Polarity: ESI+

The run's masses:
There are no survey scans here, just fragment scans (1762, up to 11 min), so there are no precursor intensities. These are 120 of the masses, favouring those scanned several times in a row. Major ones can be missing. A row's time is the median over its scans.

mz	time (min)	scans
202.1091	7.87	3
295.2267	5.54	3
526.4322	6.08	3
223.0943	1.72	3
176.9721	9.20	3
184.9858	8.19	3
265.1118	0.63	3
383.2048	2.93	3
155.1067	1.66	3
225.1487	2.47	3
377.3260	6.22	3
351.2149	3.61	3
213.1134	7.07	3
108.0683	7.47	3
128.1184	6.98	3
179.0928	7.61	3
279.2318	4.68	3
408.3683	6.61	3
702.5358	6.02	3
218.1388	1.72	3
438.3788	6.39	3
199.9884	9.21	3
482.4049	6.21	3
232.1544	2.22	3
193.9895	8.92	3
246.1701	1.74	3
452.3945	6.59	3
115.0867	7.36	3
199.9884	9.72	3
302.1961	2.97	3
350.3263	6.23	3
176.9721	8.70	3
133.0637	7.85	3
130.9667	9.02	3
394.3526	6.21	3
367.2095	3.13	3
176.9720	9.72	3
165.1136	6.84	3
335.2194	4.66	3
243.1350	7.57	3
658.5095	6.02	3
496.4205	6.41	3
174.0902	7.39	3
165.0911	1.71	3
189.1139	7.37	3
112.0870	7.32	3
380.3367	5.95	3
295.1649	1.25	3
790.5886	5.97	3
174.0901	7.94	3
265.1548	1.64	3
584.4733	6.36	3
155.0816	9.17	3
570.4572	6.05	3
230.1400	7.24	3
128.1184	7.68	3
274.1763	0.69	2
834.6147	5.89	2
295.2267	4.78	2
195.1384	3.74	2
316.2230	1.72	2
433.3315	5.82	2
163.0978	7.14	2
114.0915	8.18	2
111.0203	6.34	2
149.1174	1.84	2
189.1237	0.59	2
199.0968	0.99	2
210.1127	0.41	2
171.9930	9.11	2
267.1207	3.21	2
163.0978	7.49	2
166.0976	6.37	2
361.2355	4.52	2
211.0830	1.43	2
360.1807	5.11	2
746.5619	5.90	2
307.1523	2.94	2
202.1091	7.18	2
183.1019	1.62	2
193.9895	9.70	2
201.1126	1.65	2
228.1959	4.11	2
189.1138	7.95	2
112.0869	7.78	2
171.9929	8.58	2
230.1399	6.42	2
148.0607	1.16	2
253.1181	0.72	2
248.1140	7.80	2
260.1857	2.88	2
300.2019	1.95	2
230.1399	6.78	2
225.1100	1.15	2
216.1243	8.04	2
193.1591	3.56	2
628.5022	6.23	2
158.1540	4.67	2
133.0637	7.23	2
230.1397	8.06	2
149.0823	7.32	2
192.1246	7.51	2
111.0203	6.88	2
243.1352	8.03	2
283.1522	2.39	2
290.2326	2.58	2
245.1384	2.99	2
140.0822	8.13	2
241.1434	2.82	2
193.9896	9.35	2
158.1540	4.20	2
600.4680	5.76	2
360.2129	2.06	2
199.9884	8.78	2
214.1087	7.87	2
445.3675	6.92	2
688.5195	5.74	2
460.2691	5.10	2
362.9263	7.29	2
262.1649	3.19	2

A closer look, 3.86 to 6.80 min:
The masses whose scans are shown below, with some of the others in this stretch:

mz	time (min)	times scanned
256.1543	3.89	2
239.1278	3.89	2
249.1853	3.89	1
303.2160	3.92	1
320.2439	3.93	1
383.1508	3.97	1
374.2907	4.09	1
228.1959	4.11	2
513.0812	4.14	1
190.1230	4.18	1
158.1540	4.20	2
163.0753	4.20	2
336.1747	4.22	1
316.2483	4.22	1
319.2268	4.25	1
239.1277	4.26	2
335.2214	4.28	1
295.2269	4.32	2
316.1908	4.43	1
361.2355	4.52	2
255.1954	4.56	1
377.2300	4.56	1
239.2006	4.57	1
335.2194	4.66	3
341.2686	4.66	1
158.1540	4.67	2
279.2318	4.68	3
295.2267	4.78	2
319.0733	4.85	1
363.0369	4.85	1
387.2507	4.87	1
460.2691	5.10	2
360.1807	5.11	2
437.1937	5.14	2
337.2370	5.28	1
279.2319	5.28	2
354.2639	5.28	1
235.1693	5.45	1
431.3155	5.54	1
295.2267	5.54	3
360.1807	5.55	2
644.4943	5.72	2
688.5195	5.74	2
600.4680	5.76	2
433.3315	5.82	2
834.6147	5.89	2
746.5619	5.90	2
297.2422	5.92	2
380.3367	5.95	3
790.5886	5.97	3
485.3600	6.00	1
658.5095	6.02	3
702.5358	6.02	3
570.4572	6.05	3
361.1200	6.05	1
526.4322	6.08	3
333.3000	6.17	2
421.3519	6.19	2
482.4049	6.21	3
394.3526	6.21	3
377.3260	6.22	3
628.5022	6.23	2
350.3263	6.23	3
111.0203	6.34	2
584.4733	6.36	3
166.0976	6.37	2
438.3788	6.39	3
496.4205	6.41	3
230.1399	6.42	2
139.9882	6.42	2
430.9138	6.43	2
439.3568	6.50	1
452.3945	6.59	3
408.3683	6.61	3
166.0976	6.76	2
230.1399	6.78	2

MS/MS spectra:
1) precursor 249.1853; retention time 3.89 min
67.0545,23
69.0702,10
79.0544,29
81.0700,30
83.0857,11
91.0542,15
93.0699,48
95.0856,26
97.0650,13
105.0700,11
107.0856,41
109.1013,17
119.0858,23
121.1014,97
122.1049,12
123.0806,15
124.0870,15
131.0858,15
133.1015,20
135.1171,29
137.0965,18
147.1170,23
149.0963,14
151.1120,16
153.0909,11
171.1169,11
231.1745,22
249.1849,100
Ion formula C16H25O2+; adduct and structure open.
Peak formulas, by exact mass:
67.0545 C5H7+ loss of C11H18O2
69.0702 C5H9+ loss of C11H16O2
79.0544 C6H7+ loss of C10H18O2
81.0700 C6H9+ loss of C10H16O2
83.0857 C6H11+ loss of C10H14O2
91.0542 C7H7+ loss of C9H18O2
93.0699 C7H9+ loss of C9H16O2
95.0856 C7H11+ loss of C9H14O2
97.0650 C6H9O+ loss of C10H16O
105.0700 C8H9+ loss of C8H16O2
107.0856 C8H11+ loss of C8H14O2
109.1013 C8H13+ loss of C8H12O2
119.0858 C9H11+ loss of C7H14O2
121.1014 C9H13+ loss of C7H12O2
123.0806 C8H11O+ loss of C8H14O
131.0858 C10H11+ loss of C6H14O2
133.1015 C10H13+ loss of C6H12O2
135.1171 C10H15+ loss of C6H10O2
137.0965 C9H13O+ loss of C7H12O
147.1170 C11H15+ loss of C5H10O2
149.0963 C10H13O+ loss of C6H12O
151.1120 C10H15O+ loss of C6H10O
153.0909 C9H13O2+ loss of C7H12
171.1169 C13H15+
231.1745 C16H23O+ loss of H2O
249.1849 precursor

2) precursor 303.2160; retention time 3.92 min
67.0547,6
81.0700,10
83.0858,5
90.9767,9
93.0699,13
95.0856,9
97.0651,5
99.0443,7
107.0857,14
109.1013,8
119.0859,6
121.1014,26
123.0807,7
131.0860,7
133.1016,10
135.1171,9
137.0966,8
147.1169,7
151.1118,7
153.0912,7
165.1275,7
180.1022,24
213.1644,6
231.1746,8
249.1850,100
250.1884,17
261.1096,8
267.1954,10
C16H31O5+; most likely C16H30O5 as [M+H]+. No structure assigned. Class: Fatty Acyls.
Peak formulas, by exact mass:
67.0547 C5H7+
81.0700 C6H9+
83.0858 C6H11+
93.0699 C7H9+
95.0856 C7H11+
97.0651 C6H9O+
99.0443 C5H7O2+
107.0857 C8H11+
109.1013 C8H13+ loss of C8H18O5
119.0859 C9H11+
121.1014 C9H13+
123.0807 C8H11O+
131.0860 C10H11+
133.1016 C10H13+
135.1171 C10H15+
137.0966 C9H13O+
147.1169 C11H15+
151.1118 C10H15O+
153.0912 C9H13O2+
165.1275 C11H17O+
213.1644 C16H21+
231.1746 C16H23O+
249.1850 C16H25O2+ loss of 3 H2O
267.1954 C16H27O3+ loss of 2 H2O

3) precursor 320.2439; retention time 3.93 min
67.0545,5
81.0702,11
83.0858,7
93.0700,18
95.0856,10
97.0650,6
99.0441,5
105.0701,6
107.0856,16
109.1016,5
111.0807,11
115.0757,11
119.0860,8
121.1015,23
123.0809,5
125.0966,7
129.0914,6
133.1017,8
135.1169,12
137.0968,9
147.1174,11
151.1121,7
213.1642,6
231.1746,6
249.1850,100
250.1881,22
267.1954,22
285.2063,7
C16H34NO5+; most likely C16H30O5 as [M+NH4]+. No structure assigned.
Peak formulas, by exact mass:
67.0545 C5H7+
81.0702 C6H9+
83.0858 C6H11+
93.0700 C7H9+
95.0856 C7H11+
97.0650 C6H9O+
99.0441 C5H7O2+
105.0701 C8H9+
107.0856 C8H11+
109.1016 C8H13+
111.0807 C7H11O+
115.0757 C6H11O2+
119.0860 C9H11+
121.1015 C9H13+
123.0809 C8H11O+
125.0966 C8H13O+
129.0914 C7H13O2+ loss of C9H21NO3
133.1017 C10H13+
135.1169 C10H15+
137.0968 C9H13O+
147.1174 C11H15+
151.1121 C10H15O+
231.1746 C16H23O+
249.1850 C16H25O2+
267.1954 C16H27O3+ loss of 2 H2O + NH3
285.2063 C16H29O4+ loss of H2O + NH3

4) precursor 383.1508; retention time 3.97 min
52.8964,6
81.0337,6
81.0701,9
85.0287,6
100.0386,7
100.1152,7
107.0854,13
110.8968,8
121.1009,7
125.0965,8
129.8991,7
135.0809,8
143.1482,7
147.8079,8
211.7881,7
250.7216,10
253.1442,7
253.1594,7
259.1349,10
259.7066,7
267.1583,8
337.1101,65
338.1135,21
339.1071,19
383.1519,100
Best ion formula, uncertain: C22H24ClN2O2+. This scan alone may not settle the call.
Peak formulas, by exact mass:
81.0337 C5H5O+
81.0701 C6H9+
85.0287 C4H5O2+
100.0386 C4H6NO2+
107.0854 C8H11+
121.1009 C9H13+
125.0965 C8H13O+
135.0809 C9H11O+
253.1594 C18H21O+ loss of C4H3ClN2O
259.1349 C19H17N+•
337.1101 C20H18ClN2O+ loss of C2H6O
383.1519 precursor

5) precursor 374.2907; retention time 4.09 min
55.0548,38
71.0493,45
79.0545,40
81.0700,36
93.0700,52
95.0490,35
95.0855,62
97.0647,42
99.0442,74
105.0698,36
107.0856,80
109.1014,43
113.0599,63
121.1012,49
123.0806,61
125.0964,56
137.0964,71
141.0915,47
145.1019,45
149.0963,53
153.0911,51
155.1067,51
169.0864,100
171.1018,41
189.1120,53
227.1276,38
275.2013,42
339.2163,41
Best ion formula, uncertain: C20H40NO5+.
Peak formulas, by exact mass:
55.0548 C4H7+
71.0493 C4H7O+
79.0545 C6H7+
81.0700 C6H9+
93.0700 C7H9+
95.0490 C6H7O+
95.0855 C7H11+
97.0647 C6H9O+
99.0442 C5H7O2+
105.0698 C8H9+
107.0856 C8H11+
109.1014 C8H13+
113.0599 C6H9O2+
121.1012 C9H13+
123.0806 C8H11O+
125.0964 C8H13O+
137.0964 C9H13O+
141.0915 C8H13O2+
145.1019 C11H13+
149.0963 C10H13O+
153.0911 C9H13O2+
155.1067 C9H15O2+
169.0864 C9H13O3+
171.1018 C9H15O3+
189.1120 C9H17O4+ loss of C11H23NO
275.2013 C18H27O2+

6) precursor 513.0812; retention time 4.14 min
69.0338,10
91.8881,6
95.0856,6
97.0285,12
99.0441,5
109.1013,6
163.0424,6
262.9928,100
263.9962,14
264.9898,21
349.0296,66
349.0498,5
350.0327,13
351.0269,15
Small ions: 109.1013 C8H13+, 97.0285 C5H5O2+, 95.0856 C7H11+, 69.0338 C4H5O+.

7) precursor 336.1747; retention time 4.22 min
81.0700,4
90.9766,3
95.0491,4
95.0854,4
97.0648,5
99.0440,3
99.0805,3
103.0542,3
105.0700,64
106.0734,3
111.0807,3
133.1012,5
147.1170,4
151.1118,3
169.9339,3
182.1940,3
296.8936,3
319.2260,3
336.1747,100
Small ions: 147.1170 C11H15+, 133.1012 C10H13+, 105.0700 C8H9+, 97.0648 C6H9O+, 95.0854 C7H11+, 95.0491 C6H7O+, 81.0700 C6H9+.

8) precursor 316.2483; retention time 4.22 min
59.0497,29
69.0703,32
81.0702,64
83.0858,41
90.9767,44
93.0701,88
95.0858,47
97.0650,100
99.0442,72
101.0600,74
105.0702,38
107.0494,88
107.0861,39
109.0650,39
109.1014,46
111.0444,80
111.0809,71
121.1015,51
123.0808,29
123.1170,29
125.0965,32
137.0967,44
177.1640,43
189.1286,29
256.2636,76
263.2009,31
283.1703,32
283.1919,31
Best ion formula, uncertain: C17H34NO4+.
Peak formulas, by exact mass:
59.0497 C3H7O+
69.0703 C5H9+
81.0702 C6H9+
83.0858 C6H11+
93.0701 C7H9+
95.0858 C7H11+
97.0650 C6H9O+
99.0442 C5H7O2+
101.0600 C5H9O2+
105.0702 C8H9+
107.0494 C7H7O+
107.0861 C8H11+
109.0650 C7H9O+
109.1014 C8H13+
111.0444 C6H7O2+
111.0809 C7H11O+
121.1015 C9H13+
123.0808 C8H11O+
123.1170 C9H15+ loss of C8H19NO4
125.0965 C8H13O+ loss of C9H21NO3
137.0967 C9H13O+
263.2009 C17H27O2+ loss of 2 H2O + NH3

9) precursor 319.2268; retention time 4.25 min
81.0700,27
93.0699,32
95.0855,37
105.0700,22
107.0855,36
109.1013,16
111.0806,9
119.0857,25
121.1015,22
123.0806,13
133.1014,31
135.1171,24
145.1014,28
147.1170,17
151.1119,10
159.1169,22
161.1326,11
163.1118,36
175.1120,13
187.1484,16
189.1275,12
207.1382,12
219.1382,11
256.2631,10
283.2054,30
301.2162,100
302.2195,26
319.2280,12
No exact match. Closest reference: FA 18:2;O3 ([M+H-2H2O]+ 293.2111), shifted by +26.0157 (+C2H2). That gives C20H31O3+. Treat the relationship as a lead only.
Peak formulas, by exact mass:
81.0700 C6H9+
93.0699 C7H9+
95.0855 C7H11+
105.0700 C8H9+
107.0855 C8H11+
109.1013 C8H13+
119.0857 C9H11+
121.1015 C9H13+ loss of C11H18O3
123.0806 C8H11O+ loss of C12H20O2
133.1014 C10H13+ loss of C10H18O3
135.1171 C10H15+ loss of C10H16O3
145.1014 C11H13+ loss of C9H18O3
147.1170 C11H15+ loss of C9H16O3
151.1119 C10H15O+ loss of C10H16O2
159.1169 C12H15+ loss of C8H16O3
161.1326 C12H17+ loss of C8H14O3
163.1118 C11H15O+ loss of C9H16O2
175.1120 C12H15O+ loss of C8H16O2
187.1484 C14H19+ loss of C6H12O3
189.1275 C13H17O+ loss of C7H14O2
283.2054 C20H27O+ loss of 2 H2O
301.2162 C20H29O2+ loss of H2O
319.2280 precursor

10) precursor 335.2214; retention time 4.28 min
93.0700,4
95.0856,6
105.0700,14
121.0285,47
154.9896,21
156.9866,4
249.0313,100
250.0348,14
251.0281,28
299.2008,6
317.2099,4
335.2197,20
Ion formula C20H31O4+; adduct and structure open. Much of the strong signal is not assigned to this ion.

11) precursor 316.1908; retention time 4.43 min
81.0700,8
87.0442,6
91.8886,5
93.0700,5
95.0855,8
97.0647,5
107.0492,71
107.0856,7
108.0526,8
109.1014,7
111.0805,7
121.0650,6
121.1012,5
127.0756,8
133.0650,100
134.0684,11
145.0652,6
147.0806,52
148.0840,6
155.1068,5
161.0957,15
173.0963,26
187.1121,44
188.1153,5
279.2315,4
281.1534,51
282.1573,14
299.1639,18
C19H26NO3+; most likely C19H22O3 as [M+NH4]+. No structure assigned.
Peak formulas, by exact mass:
81.0700 C6H9+
87.0442 C4H7O2+
93.0700 C7H9+
95.0855 C7H11+
97.0647 C6H9O+
107.0492 C7H7O+
107.0856 C8H11+
109.1014 C8H13+
111.0805 C7H11O+
121.0650 C8H9O+ loss of C11H17NO2
121.1012 C9H13+ loss of C10H13NO3
127.0756 C7H11O2+ loss of C12H15NO
133.0650 C9H9O+ loss of C10H17NO2
145.0652 C10H9O+ loss of C9H17NO2
147.0806 C10H11O+ loss of C9H15NO2
155.1068 C9H15O2+ loss of C10H11NO
161.0957 C11H13O+ loss of C8H13NO2
173.0963 C12H13O+ loss of C7H13NO2
187.1121 C13H15O+ loss of C6H11NO2
281.1534 C19H21O2+ loss of H2O + NH3
299.1639 C19H23O3+ loss of NH3
Structure candidates for C19H22O3 [M+NH4]+, most likely first:
1,7-bis(3-hydroxyphenyl)heptan-3-one, O=C(CCCCc1cccc(O)c1)CCc1cccc(O)c1: 0.26
1,7-bis(3-hydroxyphenyl)heptan-4-one, O=C(CCCc1cccc(O)c1)CCCc1cccc(O)c1: 0.04
none of these: 0.70

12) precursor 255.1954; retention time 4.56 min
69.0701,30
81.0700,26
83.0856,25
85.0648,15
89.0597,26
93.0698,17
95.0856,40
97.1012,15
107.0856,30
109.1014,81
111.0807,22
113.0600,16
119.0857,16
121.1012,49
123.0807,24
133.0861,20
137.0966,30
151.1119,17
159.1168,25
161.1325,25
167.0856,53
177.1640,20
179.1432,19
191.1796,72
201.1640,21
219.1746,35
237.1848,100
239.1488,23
Ion formula C15H27O3+; adduct and structure open.
Peak formulas, by exact mass:
69.0701 C5H9+ loss of C10H18O3
81.0700 C6H9+ loss of C9H18O3
83.0856 C6H11+ loss of C9H16O3
85.0648 C5H9O+ loss of C10H18O2
93.0698 C7H9+ loss of C8H18O3
95.0856 C7H11+ loss of C8H16O3
97.1012 C7H13+ loss of C8H14O3
107.0856 C8H11+ loss of C7H16O3
109.1014 C8H13+ loss of C7H14O3
111.0807 C7H11O+ loss of C8H16O2
113.0600 C6H9O2+ loss of C9H18O
119.0857 C9H11+
121.1012 C9H13+ loss of C6H14O3
123.0807 C8H11O+ loss of C7H16O2
137.0966 C9H13O+ loss of C6H14O2
151.1119 C10H15O+ loss of C5H12O2
159.1168 C12H15+
161.1325 C12H17+
177.1640 C13H21+ loss of C2H6O3
179.1432 C12H19O+ loss of C3H8O2
191.1796 C14H23+ loss of CH2O2 + H2O
201.1640 C15H21+ loss of 3 H2O
219.1746 C15H23O+ loss of 2 H2O
237.1848 C15H25O2+ loss of H2O

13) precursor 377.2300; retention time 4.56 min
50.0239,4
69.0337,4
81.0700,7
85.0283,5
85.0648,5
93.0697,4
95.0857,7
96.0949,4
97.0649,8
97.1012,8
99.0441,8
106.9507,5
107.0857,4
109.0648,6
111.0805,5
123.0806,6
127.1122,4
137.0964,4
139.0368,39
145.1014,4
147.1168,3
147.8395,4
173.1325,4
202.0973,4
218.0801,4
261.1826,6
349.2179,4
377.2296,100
Best ion formula, uncertain: C20H34NaO5+.
Peak formulas, by exact mass:
69.0337 C4H5O+
81.0700 C6H9+
85.0283 C4H5O2+
85.0648 C5H9O+
93.0697 C7H9+
95.0857 C7H11+
97.0649 C6H9O+
97.1012 C7H13+
99.0441 C5H7O2+
107.0857 C8H11+
109.0648 C7H9O+
111.0805 C7H11O+
123.0806 C8H11O+
127.1122 C8H15O+
137.0964 C9H13O+
139.0368 C5H8NaO3+
145.1014 C11H13+
147.1168 C11H15+
173.1325 C13H17+
261.1826 C15H26NaO2+ loss of C5H8O3
377.2296 precursor

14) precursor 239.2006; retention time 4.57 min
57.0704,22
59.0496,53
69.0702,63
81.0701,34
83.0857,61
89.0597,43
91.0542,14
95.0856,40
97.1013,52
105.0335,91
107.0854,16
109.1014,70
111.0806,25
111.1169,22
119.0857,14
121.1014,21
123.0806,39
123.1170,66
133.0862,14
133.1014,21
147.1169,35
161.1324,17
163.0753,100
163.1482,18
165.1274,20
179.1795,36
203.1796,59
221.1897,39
C15H27O2+; most likely C15H26O2 as [M+H]+. No structure assigned.
Peak formulas, by exact mass:
57.0704 C4H9+ loss of C11H18O2
59.0496 C3H7O+ loss of C12H20O
69.0702 C5H9+ loss of C10H18O2
81.0701 C6H9+ loss of C9H18O2
83.0857 C6H11+ loss of C9H16O2
91.0542 C7H7+
95.0856 C7H11+ loss of C8H16O2
97.1013 C7H13+ loss of C8H14O2
107.0854 C8H11+ loss of C7H16O2
109.1014 C8H13+ loss of C7H14O2
111.0806 C7H11O+ loss of C8H16O
111.1169 C8H15+ loss of C7H12O2
119.0857 C9H11+
121.1014 C9H13+ loss of C6H14O2
123.0806 C8H11O+ loss of C7H16O
123.1170 C9H15+ loss of C6H12O2
161.1324 C12H17+
163.1482 C12H19+ loss of C3H8O2
165.1274 C11H17O+ loss of C4H10O
179.1795 C13H23+ loss of C2H4O2
203.1796 C15H23+ loss of 2 H2O
221.1897 C15H25O+ loss of H2O

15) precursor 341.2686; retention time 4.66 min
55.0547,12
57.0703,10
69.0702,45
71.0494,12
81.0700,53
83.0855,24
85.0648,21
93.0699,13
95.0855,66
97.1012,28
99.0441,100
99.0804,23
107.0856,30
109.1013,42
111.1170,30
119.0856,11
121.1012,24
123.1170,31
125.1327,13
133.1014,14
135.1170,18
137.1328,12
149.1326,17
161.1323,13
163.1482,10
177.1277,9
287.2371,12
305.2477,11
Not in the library, but it fragments like FA 18:2;O offset by +44.0262 = +C2H4O. So [M+H]+ of C20H36O4. The formula is firmer than the structure.
Peak formulas, by exact mass:
55.0547 C4H7+
57.0703 C4H9+
69.0702 C5H9+
71.0494 C4H7O+
81.0700 C6H9+
83.0855 C6H11+
85.0648 C5H9O+
93.0699 C7H9+
95.0855 C7H11+
97.1012 C7H13+
99.0441 C5H7O2+
99.0804 C6H11O+
107.0856 C8H11+
109.1013 C8H13+
111.1170 C8H15+
119.0856 C9H11+
121.1012 C9H13+
123.1170 C9H15+
133.1014 C10H13+
135.1170 C10H15+
137.1328 C10H17+
149.1326 C11H17+ loss of C9H20O4
161.1323 C12H17+
163.1482 C12H19+ loss of C8H18O4
177.1277 C12H17O+
287.2371 C20H31O+ loss of 3 H2O
305.2477 C20H33O2+ loss of 2 H2O

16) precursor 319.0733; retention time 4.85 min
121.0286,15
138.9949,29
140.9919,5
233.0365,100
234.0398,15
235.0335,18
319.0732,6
Fenofibric acid, C17H15ClO4, [M+H]+, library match (level 2). SMILES CC(C)(Oc1ccc(C(=O)c2ccc(Cl)cc2)cc1)C(=O)O. Compound class: Benzenoids / Benzene and substituted derivatives.
Peak formulas, by exact mass:
121.0286 C7H5O2+ loss of C10H11ClO2
138.9949 C7H4ClO+ (piece *C(=O)c1ccc(Cl)cc1)
233.0365 C13H10ClO2+ (piece *Oc1ccc(C(=O)c2ccc(Cl)cc2)cc1)
319.0732 precursor

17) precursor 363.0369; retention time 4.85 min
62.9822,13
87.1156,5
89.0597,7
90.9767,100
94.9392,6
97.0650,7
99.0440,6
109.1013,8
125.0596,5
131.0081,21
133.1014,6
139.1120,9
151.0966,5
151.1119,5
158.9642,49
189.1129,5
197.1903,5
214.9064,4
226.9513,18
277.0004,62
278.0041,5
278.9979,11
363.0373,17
Elutes with scan 16, and together they fit one molecule, C17H15ClO4, as [M+H]+ there and [M+2Na-H]+ here. From this scan alone: Small ions: 151.1119 C10H15O+, 151.0966 C6H15O4+, 139.1120 C9H15O+, 133.1014 C10H13+, 109.1013 C8H13+, 99.0440 C5H7O2+, 97.0650 C6H9O+, 89.0597 C4H9O2+.

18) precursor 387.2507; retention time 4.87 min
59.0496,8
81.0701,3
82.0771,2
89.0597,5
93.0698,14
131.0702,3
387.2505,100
Best ion formula, uncertain: C22H36NaO4+.
Peak formulas, by exact mass:
59.0496 C3H7O+
81.0701 C6H9+
93.0698 C7H9+
131.0702 C6H11O3+
387.2505 precursor
Structure candidates for C22H36O4 [M+Na]+, most likely first:
2-hydroxy-5-methoxy-3-pentadecyl[1,4]benzoquinone, CCCCCCCCCCCCCCCC1=C(O)C(=O)C=C(OC)C1=O: 0.18
none of these: 0.82

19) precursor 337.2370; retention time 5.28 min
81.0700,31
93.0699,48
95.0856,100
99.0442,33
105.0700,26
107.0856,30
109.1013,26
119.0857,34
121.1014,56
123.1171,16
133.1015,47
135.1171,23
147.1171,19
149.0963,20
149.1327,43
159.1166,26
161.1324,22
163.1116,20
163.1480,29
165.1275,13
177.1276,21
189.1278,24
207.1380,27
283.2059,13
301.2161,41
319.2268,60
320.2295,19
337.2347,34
Ion formula C20H33O4+; adduct and structure open.
Peak formulas, by exact mass:
81.0700 C6H9+
93.0699 C7H9+
95.0856 C7H11+
99.0442 C5H7O2+
105.0700 C8H9+
107.0856 C8H11+
109.1013 C8H13+
119.0857 C9H11+
121.1014 C9H13+
123.1171 C9H15+
133.1015 C10H13+
135.1171 C10H15+
147.1171 C11H15+ loss of C9H18O4
149.0963 C10H13O+ loss of C10H20O3
149.1327 C11H17+ loss of C9H16O4
159.1166 C12H15+ loss of C8H18O4
161.1324 C12H17+ loss of C8H16O4
163.1116 C11H15O+ loss of C9H18O3
163.1480 C12H19+ loss of C8H14O4
165.1275 C11H17O+ loss of C9H16O3
177.1276 C12H17O+ loss of C8H16O3
189.1278 C13H17O+ loss of C7H16O3
207.1380 C13H19O2+ loss of C7H14O2
283.2059 C20H27O+ loss of 3 H2O
301.2161 C20H29O2+ loss of 2 H2O
319.2268 C20H31O3+ loss of H2O
337.2347 precursor

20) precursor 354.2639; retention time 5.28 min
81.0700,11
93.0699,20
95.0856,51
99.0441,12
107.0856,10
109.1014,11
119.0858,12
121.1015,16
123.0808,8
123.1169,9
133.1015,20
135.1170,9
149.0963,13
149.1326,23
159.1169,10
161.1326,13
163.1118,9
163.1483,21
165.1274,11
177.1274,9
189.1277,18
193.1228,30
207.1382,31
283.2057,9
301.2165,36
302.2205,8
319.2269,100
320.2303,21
C20H36NO4+; most likely C20H32O4 as [M+NH4]+. No structure assigned.
Peak formulas, by exact mass:
81.0700 C6H9+
93.0699 C7H9+
95.0856 C7H11+
99.0441 C5H7O2+
107.0856 C8H11+
109.1014 C8H13+
119.0858 C9H11+
121.1015 C9H13+
123.0808 C8H11O+
123.1169 C9H15+
133.1015 C10H13+
135.1170 C10H15+
149.0963 C10H13O+
149.1326 C11H17+
159.1169 C12H15+
161.1326 C12H17+ loss of C8H19NO4
163.1118 C11H15O+ loss of C9H21NO3
163.1483 C12H19+ loss of C8H17NO4
165.1274 C11H17O+ loss of C9H19NO3
177.1274 C12H17O+ loss of C8H19NO3
189.1277 C13H17O+
193.1228 C12H17O2+ loss of C8H19NO2
207.1382 C13H19O2+ loss of C7H17NO2
283.2057 C20H27O+
301.2165 C20H29O2+ loss of 2 H2O + NH3
319.2269 C20H31O3+ loss of H2O + NH3

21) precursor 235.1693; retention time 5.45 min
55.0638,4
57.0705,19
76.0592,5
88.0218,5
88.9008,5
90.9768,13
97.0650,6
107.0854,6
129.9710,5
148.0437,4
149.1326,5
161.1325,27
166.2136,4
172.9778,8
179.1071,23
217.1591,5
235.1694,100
Ion formula C15H23O2+; adduct and structure open.
Peak formulas, by exact mass:
57.0705 C4H9+ loss of C11H14O2
97.0650 C6H9O+ loss of C9H14O
107.0854 C8H11+ loss of C7H12O2
149.1326 C11H17+ loss of C4H6O2
161.1325 C12H17+ loss of C3H6O2
179.1071 C11H15O2+ loss of C4H8
217.1591 C15H21O+ loss of H2O
235.1694 precursor
Structure candidates for C15H22O2 [M+H]+, most likely first:
3,5-Di-tert-butylsalicylaldehyde, CC(C)(C)c1cc(C=O)c(O)c(C(C)(C)C)c1: 0.11
3,5-Ditert-butyl-4-hydroxybenzaldehyde, CC(C)(C)c1cc(C=O)cc(C(C)(C)C)c1O: 0.08
none of these: 0.81

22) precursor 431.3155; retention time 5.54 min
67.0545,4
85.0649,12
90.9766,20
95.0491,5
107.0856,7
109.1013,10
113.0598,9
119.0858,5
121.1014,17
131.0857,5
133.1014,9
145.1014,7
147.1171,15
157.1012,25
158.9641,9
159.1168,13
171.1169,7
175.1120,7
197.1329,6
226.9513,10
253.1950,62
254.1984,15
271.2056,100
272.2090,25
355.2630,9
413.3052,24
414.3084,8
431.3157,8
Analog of diosgenin (CC1CCC2(OC1)OC1CC3C4CC=C5CC(O)CCC5(C)C4CCC3(C)C1C2C); mass difference +15.9949, +O. So [M+H]+ of C27H42O4. Suggests an extra oxygen (hydroxylated or oxidized form). The scaffold is a hypothesis.
Peak formulas, by exact mass:
95.0491 C6H7O+
107.0856 C8H11+
109.1013 C8H13+
119.0858 C9H11+
121.1014 C9H13+
131.0857 C10H11+
133.1014 C10H13+
145.1014 C11H13+
147.1171 C11H15+
157.1012 C12H13+
159.1168 C12H15+
171.1169 C13H15+
175.1120 C12H15O+
197.1329 C15H17+
253.1950 C19H25+ loss of C8H18O4
271.2056 C19H27O+ loss of C8H16O3
431.3157 precursor

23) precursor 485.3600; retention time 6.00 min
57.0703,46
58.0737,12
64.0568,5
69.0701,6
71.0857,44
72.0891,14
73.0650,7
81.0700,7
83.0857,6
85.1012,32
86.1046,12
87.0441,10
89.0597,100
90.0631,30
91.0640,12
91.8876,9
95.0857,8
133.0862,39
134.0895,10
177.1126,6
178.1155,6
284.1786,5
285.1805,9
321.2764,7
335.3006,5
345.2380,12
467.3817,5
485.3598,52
C29H50NaO4+; most likely C29H50O4 as [M+Na]+. No structure assigned. This ion alone may not settle the call.
Peak formulas, by exact mass:
57.0703 C4H9+
69.0701 C5H9+
71.0857 C5H11+
73.0650 C4H9O+
81.0700 C6H9+
83.0857 C6H11+
85.1012 C6H13+
87.0441 C4H7O2+
95.0857 C7H11+
321.2764 C19H38NaO2+ loss of C10H12O2
485.3598 precursor

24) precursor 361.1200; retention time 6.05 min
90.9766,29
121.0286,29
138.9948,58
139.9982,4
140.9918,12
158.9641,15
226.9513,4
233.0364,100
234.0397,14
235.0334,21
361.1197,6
[M+H]+ of C20H21ClO4, probably Fenofibrate, CC(C)OC(=O)C(C)(C)Oc1ccc(C(=O)c2ccc(Cl)cc2)cc1. Class: Benzene and substituted derivatives.
Peak formulas, by exact mass:
121.0286 C7H5O2+
138.9948 C7H4ClO+ (piece *C(=O)c1ccc(Cl)cc1)
233.0364 C13H10ClO2+ (piece *Oc1ccc(C(=O)c2ccc(Cl)cc2)cc1)
361.1197 precursor
Structure candidates for C20H21ClO4 [M+H]+, most likely first:
Fenofibrate, CC(C)OC(=O)C(C)(C)Oc1ccc(C(=O)c2ccc(Cl)cc2)cc1: 0.85
propyl 2-[4-(4-chlorobenzoyl)phenoxy]-2-methylpropanoate, CCCOC(=O)C(C)(C)Oc1ccc(C(=O)c2ccc(Cl)cc2)cc1: 0.06
none of these: 0.09

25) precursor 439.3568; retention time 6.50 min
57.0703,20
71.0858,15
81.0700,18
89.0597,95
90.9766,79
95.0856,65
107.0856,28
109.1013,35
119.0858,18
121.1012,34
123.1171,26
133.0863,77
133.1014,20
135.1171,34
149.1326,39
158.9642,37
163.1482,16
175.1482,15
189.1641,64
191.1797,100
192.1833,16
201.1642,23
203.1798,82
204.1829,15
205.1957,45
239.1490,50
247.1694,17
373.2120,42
Ion formula C30H47O2+; adduct and structure open. Class: Prenol lipids.
Peak formulas, by exact mass:
57.0703 C4H9+
71.0858 C5H11+
81.0700 C6H9+
95.0856 C7H11+
107.0856 C8H11+
109.1013 C8H13+
119.0858 C9H11+
121.1012 C9H13+
123.1171 C9H15+
133.1014 C10H13+
135.1171 C10H15+
149.1326 C11H17+
163.1482 C12H19+
175.1482 C13H19+
189.1641 C14H21+
191.1797 C14H23+
201.1642 C15H21+
203.1798 C15H23+
205.1957 C15H25+
247.1694 C16H23O2+ loss of C14H24
Structure candidates, most likely first:
Oleanolic acid, CC1(C)CCC2(C(=O)O)CCC3(C)C(=CCC4C5(C)CCC(O)C(C)(C)C5CCC43C)C2C1 as [M+H-H2O]+: 0.15
CC1(C)CCC2(C(=O)O)CCC3(C)C(=CCC4C5(C)CC=CC(C)(C)C5CCC43C)C2C1 as [M+H]+: 0.08
Ursolic acid (Malol), CC1CC(C(=O)O)C2CCC3(C)C(=CCC4C5(C)CCC(O)C(C)(C)C5CCC43C)C2C1C as [M+H-H2O]+: 0.06
Betulinic Acid, C=C(C)C1CCC2(C(=O)O)CCC3(C)C(CCC4C5(C)CCC(O)C(C)(C)C5CCC43C)C12 as [M+H-H2O]+: 0.06
CC1CCC2(C(=O)O)CCC3(C)C(=CCC4C5(C)CC=CC(C)(C)C5CCC43C)C2C1C as [M+H]+: 0.04
none of these: 0.61

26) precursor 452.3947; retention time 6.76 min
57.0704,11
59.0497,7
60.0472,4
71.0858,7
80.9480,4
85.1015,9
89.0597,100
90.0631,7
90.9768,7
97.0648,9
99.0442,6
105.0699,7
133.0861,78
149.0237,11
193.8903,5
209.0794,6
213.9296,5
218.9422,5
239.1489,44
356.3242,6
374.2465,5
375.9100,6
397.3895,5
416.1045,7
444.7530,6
C24H54NO6+; most likely C24H50O6 as [M+NH4]+. No structure assigned.
Peak formulas, by exact mass:
57.0704 C4H9+
59.0497 C3H7O+
71.0858 C5H11+
85.1015 C6H13+
97.0648 C6H9O+
99.0442 C5H7O2+
105.0699 C8H9+
239.1489 C10H23O6+
Structure candidates for C24H50O6 [M+NH4]+, most likely first:
CCCCCCCCCCCCCCOCCOCCOCCOCCOCCO: 0.44
none of these: 0.56

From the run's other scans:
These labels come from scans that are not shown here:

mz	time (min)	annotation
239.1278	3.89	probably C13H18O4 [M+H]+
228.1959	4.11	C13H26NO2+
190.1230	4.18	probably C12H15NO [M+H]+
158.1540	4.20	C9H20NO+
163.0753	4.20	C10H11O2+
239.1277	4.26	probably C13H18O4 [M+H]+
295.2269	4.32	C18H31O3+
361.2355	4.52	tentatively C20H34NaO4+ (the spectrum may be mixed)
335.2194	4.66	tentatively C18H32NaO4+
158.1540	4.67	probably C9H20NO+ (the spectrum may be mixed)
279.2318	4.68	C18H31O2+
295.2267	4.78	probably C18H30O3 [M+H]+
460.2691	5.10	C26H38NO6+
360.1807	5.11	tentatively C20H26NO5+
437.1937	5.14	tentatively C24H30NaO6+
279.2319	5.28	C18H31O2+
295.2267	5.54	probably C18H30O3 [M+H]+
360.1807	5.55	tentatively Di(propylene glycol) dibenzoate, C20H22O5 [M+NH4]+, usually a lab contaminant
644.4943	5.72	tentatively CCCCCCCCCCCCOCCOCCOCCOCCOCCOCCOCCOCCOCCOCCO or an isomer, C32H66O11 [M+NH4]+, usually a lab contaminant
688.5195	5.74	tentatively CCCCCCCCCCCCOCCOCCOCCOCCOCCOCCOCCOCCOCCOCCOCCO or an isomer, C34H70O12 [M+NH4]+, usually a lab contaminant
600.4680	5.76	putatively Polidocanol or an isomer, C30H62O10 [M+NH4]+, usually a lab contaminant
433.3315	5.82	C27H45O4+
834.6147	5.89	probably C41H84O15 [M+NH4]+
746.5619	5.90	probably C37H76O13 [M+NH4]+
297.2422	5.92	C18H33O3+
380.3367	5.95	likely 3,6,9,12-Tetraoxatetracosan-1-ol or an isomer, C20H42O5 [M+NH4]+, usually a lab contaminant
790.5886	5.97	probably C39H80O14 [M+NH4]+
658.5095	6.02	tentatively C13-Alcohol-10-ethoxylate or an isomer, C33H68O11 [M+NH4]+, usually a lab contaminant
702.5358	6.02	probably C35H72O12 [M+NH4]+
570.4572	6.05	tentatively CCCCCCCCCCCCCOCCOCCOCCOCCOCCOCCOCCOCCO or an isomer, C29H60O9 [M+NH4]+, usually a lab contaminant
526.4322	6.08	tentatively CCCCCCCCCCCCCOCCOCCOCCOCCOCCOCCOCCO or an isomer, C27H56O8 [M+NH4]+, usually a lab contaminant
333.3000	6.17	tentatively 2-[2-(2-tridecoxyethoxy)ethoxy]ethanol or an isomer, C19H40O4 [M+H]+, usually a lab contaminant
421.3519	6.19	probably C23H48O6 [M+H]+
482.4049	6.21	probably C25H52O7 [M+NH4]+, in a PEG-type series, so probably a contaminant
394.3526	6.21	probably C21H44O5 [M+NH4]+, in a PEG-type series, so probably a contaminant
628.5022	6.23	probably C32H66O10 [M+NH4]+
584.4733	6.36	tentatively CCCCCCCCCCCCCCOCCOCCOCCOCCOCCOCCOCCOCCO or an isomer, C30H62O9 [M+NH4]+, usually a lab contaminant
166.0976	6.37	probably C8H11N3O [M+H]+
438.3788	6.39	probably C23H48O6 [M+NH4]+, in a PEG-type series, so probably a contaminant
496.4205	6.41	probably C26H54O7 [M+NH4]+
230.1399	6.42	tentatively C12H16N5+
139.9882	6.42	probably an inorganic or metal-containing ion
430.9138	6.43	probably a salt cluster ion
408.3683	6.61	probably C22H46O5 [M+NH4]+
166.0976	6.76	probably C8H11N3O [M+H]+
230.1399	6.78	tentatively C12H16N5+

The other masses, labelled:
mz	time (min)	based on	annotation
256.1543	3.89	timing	probably [M+NH4]+ of the molecule that gives 239.1278 (C13H18O4)
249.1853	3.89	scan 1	C16H25O2+
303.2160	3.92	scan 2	probably C16H30O5 [M+H]+
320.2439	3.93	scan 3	probably C16H30O5 [M+NH4]+
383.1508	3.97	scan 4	tentatively C22H24ClN2O2+
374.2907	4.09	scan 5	tentatively C20H40NO5+
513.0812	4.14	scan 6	unknown
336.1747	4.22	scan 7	unknown
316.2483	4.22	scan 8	tentatively C17H34NO4+
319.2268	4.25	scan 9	C20H31O3+
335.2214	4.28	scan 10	probably C20H31O4+ (the spectrum may be mixed)
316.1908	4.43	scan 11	probably C19H22O3 [M+NH4]+
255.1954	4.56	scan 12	C15H27O3+
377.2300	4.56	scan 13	tentatively C20H34NaO5+
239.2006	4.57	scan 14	probably C15H26O2 [M+H]+
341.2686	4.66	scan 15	probably C20H36O4 [M+H]+
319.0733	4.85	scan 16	putatively Fenofibric acid, C17H15ClO4 [M+H]+
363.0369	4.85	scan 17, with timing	probably [M+2Na-H]+ of the molecule that gives 319.0733 (putatively Fenofibric acid)
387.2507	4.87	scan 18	tentatively C22H36NaO4+
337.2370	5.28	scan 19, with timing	probably [M+H]+ of the molecule that gives 354.2639 (C20H32O4)
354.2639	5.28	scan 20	probably C20H32O4 [M+NH4]+
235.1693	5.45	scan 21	C15H23O2+
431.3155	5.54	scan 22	probably C27H42O4 [M+H]+
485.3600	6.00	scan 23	probably C29H50O4 [M+Na]+
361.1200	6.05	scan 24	likely Fenofibrate, C20H21ClO4 [M+H]+
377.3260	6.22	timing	probably [M+H]+ of the molecule that gives 394.3526 (C21H44O5), in a PEG-type series, so probably a contaminant
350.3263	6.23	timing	probably [M+NH4]+ of the molecule that gives 333.3000 (tentatively 2-[2-(2-tridecoxyethoxy)ethoxy]ethanol or an isomer), usually a lab contaminant
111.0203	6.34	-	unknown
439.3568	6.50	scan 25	C30H47O2+
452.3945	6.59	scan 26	probably C24H50O6 [M+NH4]+

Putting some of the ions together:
- At 3.89 min, 2 masses probably come from one molecule, C13H18O4: 239.1278 [M+H]+ and 256.1543 [M+NH4]+.
- At 4.85 min, 2 masses probably come from one molecule, putatively Fenofibric acid (C17H15ClO4): 319.0733 [M+H]+ and 363.0369 [M+2Na-H]+.
- At 5.28 min, 2 masses probably come from one molecule, C20H32O4: 354.2639 [M+NH4]+ and 337.2370 [M+H]+.
- At 6.17 min, 2 masses probably come from one molecule, tentatively 2-[2-(2-tridecoxyethoxy)ethoxy]ethanol or an isomer (C19H40O4), usually a lab contaminant: 333.3000 [M+H]+ and 350.3263 [M+NH4]+.
- At 6.21 min, 2 masses probably come from one molecule, C21H44O5, in a PEG-type series, so probably a contaminant: 394.3526 [M+NH4]+ and 377.3260 [M+H]+.